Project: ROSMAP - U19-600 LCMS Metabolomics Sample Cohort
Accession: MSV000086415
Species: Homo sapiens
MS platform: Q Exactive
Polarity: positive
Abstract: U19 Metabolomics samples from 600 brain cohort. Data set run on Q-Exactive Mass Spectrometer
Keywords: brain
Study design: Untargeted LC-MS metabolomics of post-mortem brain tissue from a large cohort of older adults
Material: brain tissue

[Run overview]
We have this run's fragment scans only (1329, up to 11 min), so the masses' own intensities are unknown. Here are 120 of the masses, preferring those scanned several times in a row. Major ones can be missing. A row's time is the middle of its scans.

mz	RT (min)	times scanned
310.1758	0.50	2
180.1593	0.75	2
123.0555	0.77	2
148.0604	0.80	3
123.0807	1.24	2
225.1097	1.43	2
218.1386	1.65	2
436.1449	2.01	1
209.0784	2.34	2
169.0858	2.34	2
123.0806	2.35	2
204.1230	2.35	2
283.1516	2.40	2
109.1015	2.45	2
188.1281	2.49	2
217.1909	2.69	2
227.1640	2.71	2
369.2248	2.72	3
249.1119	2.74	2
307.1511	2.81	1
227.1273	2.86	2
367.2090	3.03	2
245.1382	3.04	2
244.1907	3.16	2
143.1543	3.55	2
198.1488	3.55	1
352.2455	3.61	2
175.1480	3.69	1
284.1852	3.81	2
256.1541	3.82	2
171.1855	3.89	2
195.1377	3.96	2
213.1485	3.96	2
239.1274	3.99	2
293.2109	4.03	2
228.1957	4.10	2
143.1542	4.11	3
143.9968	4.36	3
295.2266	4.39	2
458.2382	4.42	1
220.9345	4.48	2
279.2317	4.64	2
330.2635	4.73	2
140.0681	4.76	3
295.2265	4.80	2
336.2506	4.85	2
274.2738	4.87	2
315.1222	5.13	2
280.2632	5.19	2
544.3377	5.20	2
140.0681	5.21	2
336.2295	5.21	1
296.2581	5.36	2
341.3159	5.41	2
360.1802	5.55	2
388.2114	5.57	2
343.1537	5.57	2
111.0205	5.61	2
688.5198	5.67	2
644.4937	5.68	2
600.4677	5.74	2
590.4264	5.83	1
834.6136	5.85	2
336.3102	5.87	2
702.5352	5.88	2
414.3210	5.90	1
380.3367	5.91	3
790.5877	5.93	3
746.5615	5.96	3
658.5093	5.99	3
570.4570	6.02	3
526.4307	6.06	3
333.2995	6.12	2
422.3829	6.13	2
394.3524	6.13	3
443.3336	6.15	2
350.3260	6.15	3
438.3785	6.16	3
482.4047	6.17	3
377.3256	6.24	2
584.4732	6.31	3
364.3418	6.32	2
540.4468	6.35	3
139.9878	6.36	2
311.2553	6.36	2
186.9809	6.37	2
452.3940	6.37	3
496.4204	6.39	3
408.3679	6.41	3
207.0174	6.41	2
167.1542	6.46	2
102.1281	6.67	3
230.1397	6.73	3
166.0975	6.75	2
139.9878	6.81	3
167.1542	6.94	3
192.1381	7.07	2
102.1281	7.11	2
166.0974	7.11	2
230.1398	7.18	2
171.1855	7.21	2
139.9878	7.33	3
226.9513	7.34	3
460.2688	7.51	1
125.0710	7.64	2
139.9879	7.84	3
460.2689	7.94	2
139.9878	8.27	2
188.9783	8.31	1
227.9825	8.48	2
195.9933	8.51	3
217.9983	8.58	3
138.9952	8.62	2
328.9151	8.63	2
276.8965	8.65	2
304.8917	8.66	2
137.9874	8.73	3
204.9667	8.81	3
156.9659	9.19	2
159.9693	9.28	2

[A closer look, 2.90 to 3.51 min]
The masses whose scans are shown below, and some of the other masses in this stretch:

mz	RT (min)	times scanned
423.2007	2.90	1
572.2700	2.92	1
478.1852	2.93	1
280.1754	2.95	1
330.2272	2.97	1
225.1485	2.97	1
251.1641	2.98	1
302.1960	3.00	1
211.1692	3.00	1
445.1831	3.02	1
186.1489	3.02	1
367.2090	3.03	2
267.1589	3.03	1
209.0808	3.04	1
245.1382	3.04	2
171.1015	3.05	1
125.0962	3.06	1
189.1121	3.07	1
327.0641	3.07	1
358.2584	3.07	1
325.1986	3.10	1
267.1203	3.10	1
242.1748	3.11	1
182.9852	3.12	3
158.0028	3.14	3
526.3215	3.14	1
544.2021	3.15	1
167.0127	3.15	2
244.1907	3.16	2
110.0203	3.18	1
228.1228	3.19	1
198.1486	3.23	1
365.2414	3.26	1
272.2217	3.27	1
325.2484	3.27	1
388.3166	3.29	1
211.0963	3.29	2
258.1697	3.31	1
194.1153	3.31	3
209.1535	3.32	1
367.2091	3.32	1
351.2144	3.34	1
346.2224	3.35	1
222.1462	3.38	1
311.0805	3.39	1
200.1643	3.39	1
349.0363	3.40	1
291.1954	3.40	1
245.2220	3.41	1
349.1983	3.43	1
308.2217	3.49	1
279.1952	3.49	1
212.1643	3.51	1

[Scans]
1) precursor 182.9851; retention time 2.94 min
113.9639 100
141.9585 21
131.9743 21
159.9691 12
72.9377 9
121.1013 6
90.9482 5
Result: Likely inorganic or metal-containing ion. Confidence 0.80.

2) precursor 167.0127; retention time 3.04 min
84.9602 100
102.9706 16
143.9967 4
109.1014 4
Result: Likely inorganic or metal-containing ion. Confidence 0.80.

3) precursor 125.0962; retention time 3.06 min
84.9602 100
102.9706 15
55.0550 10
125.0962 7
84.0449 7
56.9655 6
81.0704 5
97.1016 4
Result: C8H13O+; most likely C8H12O as [M+H]+. No structure assigned. Some main peaks are unassigned, so the spectrum may be mixed.

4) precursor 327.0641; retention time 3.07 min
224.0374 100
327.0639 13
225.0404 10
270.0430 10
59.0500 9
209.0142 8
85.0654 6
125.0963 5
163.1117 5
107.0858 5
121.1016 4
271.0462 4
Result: C13H15N2O6S+; most likely C13H14N2O6S as [M+H]+. No structure assigned. A better scan would help confirm this. Confidence 0.88.

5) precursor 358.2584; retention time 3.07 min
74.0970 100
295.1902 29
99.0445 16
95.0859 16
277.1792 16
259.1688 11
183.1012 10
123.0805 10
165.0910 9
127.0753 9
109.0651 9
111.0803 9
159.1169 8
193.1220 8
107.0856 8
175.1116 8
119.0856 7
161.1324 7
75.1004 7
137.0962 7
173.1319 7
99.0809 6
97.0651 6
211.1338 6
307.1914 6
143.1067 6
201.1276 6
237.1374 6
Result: Best ion formula, uncertain: C19H36NO5+. Confidence 0.81.

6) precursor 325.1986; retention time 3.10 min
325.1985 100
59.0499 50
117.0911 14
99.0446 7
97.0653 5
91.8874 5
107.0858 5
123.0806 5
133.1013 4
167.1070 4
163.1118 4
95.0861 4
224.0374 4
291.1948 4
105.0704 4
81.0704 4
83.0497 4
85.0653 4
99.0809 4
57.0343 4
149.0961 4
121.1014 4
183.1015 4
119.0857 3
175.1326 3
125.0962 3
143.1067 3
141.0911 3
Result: C16H30NaO5+; most likely C16H30O5 as [M+Na]+. No structure assigned. This ion alone may not settle the call. Confidence 0.83.

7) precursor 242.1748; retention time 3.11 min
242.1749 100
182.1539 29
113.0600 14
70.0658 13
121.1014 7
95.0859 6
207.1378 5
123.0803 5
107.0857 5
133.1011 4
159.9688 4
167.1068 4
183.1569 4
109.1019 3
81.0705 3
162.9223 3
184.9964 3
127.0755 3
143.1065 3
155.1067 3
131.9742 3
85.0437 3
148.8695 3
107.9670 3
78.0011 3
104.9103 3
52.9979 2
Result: Mass differences fit H2O + NH3 to 207.1378, C2H4O2 to 182.1539. Best ion formula, uncertain: C13H24NO3+. Confidence 0.86.

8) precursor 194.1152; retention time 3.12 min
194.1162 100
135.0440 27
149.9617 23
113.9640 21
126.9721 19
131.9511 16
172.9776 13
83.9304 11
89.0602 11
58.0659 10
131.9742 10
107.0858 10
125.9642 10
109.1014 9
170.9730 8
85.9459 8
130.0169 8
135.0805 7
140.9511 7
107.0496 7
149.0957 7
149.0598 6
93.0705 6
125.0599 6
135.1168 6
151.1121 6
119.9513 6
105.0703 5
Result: Likely inorganic or metal-containing ion. A better scan would help confirm this. Confidence 0.78.

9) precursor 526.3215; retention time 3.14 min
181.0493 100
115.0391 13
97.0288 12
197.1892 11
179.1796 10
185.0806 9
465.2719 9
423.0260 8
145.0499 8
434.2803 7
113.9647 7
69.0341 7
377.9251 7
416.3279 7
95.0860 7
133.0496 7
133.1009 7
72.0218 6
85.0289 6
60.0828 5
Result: Best ion formula, uncertain: C24H48NO11+. Confidence 0.55.

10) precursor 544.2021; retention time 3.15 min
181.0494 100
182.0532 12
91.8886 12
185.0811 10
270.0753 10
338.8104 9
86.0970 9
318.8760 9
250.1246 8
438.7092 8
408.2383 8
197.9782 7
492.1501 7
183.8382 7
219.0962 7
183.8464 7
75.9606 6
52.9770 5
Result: Best ion formula, uncertain: C24H34NO13+. Confidence 0.74.
Candidates for C24H30O13 [M+NH4]+, with the chance of each:
  COc1cc(C(=O)OCC2OC(Oc3cc(OC)c(OC)c(OC)c3)C(O)C(O)C2O)cc(OC)c1O (0.13)
  none of these (0.87)

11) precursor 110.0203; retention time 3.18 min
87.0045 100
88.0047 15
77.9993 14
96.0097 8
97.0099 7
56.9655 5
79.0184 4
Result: Likely inorganic or metal-containing ion. A better scan would help confirm this. Confidence 0.89.

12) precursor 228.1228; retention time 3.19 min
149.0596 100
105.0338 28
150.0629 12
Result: Likely 2-(2-Hydroxyethoxy)ethyl benzoate, O=C(OCCOCCO)c1ccccc1 (C11H14O4, [M+NH4]+). Confidence 0.82. Likely class: Benzene and substituted derivatives.
Candidates for C11H14O4 [M+NH4]+, with the chance of each:
  2-(2-Hydroxyethoxy)ethyl benzoate, O=C(OCCOCCO)c1ccccc1 (0.82)
  none of these (0.18)

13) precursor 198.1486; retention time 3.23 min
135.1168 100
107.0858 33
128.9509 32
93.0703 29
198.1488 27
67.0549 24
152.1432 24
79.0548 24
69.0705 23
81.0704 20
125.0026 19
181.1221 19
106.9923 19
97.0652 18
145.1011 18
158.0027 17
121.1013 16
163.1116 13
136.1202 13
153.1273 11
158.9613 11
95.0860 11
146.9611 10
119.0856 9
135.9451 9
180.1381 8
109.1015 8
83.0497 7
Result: Mass differences fit NH3 to 181.1221, H2O + NH3 to 163.1116, CH2O2 to 152.1432, C3H9NO2 to 107.0858. Best ion formula, uncertain: C11H20NO2+. Confidence 0.88.

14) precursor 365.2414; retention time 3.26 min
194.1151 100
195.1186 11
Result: Best ion formula, uncertain: C18H34N2NaO4+. A better scan would help confirm this. Confidence 0.79.

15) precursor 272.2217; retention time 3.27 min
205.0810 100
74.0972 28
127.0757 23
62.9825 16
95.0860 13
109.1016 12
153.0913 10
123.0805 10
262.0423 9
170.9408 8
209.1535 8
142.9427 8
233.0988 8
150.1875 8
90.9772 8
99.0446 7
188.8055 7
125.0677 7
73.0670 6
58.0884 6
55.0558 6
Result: The ion is C15H30NO3+. A better scan would help confirm this. Some main peaks are unassigned, so the spectrum may be mixed.

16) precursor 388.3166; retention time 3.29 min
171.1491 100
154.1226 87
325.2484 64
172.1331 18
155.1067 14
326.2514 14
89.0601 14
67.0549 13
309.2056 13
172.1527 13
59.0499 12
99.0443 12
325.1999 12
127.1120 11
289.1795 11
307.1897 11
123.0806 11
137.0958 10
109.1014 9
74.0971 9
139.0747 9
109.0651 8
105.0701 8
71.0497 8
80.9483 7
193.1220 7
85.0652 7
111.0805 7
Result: Low-mass fragments fit 172.1331 C9H18NO2+, 171.1491 C9H19N2O+, 155.1067 C9H15O2+, 154.1226 C9H16NO+, 89.0601 C4H9O2+. Formula candidates: C20H42N3O4+ 0.08.

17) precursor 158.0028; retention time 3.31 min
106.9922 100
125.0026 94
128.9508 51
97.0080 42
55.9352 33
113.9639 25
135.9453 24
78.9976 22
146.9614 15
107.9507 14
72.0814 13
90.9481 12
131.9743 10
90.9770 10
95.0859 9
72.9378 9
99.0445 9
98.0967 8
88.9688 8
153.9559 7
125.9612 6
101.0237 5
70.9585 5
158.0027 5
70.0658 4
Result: No confident match or formula.

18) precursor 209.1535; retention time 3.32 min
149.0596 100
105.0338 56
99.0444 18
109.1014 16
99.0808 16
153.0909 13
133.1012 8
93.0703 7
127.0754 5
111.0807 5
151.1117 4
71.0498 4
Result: Mass differences fit C4H8 to 153.0909. C13H21O2+; most likely C13H20O2 as [M+H]+. No structure assigned. Confidence 0.84.
Candidates for C13H20O2 [M+H]+, with the chance of each:
  CC(=O)C=CC12OC1(C)CCCC2(C)C (0.12)
  CC1=CC(=O)CC(C)(C)C1C=CC(C)O (0.06)
  none of these (0.82)

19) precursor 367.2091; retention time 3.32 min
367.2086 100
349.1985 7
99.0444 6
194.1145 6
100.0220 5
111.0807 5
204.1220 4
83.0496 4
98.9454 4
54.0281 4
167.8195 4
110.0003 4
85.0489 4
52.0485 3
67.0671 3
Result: Mass differences fit H2O to 349.1985. Best ion formula, uncertain: C18H32NaO6+. A better scan would help confirm this. Confidence 0.74.

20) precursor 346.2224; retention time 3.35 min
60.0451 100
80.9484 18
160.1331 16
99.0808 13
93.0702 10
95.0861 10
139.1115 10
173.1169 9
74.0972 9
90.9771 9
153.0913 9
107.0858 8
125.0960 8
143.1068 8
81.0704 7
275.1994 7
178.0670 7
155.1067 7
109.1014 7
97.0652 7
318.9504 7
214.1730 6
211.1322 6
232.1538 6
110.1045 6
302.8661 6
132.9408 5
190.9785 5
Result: Best ion formula, uncertain: C17H32NO6+. A better scan would help confirm this. Confidence 0.77.

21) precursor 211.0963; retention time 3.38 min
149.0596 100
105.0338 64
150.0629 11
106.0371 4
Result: Likely 2-(2-Hydroxyethoxy)ethyl benzoate, O=C(OCCOCCO)c1ccccc1 (C11H14O4, [M+H]+). Confidence 0.75. Likely class: Benzene and substituted derivatives.
Candidates for C11H14O4 [M+H]+, with the chance of each:
  2-(2-Hydroxyethoxy)ethyl benzoate, O=C(OCCOCCO)c1ccccc1 (0.75)
  none of these (0.25)

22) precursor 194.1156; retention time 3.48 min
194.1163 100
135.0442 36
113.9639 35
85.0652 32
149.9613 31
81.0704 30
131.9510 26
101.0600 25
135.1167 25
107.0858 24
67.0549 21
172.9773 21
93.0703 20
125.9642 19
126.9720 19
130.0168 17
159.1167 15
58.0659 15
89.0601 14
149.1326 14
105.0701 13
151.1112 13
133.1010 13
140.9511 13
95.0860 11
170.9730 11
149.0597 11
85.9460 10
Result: Mass differences fit HNCO to 151.1112. Low-mass fragments fit 135.1167 C10H15+, 101.0600 C5H9O2+, 89.0601 C4H9O2+, 85.0652 C5H9O+, 81.0704 C6H9+.

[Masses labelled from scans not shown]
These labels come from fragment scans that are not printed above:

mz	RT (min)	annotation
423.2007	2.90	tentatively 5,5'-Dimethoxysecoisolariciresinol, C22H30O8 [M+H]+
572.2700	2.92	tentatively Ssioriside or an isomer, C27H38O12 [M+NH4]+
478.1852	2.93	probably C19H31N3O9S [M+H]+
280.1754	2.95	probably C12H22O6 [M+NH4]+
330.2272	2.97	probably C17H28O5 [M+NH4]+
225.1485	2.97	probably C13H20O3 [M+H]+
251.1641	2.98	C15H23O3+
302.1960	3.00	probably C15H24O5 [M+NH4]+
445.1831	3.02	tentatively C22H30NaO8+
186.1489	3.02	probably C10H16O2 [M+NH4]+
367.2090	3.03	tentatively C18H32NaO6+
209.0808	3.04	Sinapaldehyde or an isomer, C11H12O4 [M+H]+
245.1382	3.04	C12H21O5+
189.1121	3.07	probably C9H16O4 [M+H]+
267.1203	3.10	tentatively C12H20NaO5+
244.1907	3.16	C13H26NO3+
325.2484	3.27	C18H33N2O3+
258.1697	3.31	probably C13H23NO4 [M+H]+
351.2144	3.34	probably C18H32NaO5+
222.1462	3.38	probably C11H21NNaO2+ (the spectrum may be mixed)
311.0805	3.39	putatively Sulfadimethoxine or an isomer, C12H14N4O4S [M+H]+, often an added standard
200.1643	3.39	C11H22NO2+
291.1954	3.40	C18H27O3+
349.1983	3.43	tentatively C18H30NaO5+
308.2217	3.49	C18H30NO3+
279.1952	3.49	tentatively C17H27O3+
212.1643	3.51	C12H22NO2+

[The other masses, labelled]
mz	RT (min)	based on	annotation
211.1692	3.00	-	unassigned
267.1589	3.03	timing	probably [M+H-H2O]+ of the molecule that gives 302.1960 (C15H24O5)
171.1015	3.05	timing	probably [M+H-H2O]+ of the molecule that gives 189.1121 (C9H16O4)
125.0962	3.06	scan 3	probably C8H12O [M+H]+ (the spectrum may be mixed)
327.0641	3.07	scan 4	probably C13H14N2O6S [M+H]+
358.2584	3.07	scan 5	tentatively C19H36NO5+
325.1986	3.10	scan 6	probably C16H30O5 [M+Na]+
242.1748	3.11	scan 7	tentatively C13H24NO3+
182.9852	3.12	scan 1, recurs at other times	probably an inorganic or metal-containing ion (perhaps background, or a peak's tail)
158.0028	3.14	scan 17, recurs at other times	unassigned (perhaps background, or a peak's tail)
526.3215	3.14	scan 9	tentatively C24H48NO11+
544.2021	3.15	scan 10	tentatively C24H34NO13+
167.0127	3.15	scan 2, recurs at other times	probably an inorganic or metal-containing ion (perhaps background, or a peak's tail)
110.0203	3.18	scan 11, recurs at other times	probably an inorganic or metal-containing ion (perhaps background, or a peak's tail)
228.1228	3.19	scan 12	likely 2-(2-Hydroxyethoxy)ethyl benzoate, C11H14O4 [M+NH4]+, usually a lab contaminant
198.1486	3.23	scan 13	tentatively C11H20NO2+
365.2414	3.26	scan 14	tentatively C18H34N2NaO4+
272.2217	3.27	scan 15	probably C15H30NO3+ (the spectrum may be mixed)
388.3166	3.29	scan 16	unassigned
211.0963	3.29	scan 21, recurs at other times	likely 2-(2-Hydroxyethoxy)ethyl benzoate, C11H14O4 [M+H]+, usually a lab contaminant (perhaps background, or a peak's tail)
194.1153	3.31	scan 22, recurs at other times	unassigned (perhaps background, or a peak's tail)
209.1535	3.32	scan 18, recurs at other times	probably C13H20O2 [M+H]+ (perhaps background, or a peak's tail)
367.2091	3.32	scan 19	tentatively C18H32NaO6+
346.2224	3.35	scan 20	tentatively C17H32NO6+
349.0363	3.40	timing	probably [M+K]+ of the molecule that gives 311.0805 (putatively Sulfadimethoxine or an isomer), often an added standard
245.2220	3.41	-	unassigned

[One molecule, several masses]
- At 3.00 min, 2 masses probably come from one molecule, C15H24O5: 302.1960 [M+NH4]+ and 267.1589 [M+H-H2O]+.
- At 3.07 min, 2 masses probably come from one molecule, C9H16O4: 189.1121 [M+H]+ and 171.1015 [M+H-H2O]+.
- At 3.39 min, 2 masses probably come from one molecule, putatively Sulfadimethoxine or an isomer (C12H14N4O4S), often an added standard: 311.0805 [M+H]+ and 349.0363 [M+K]+.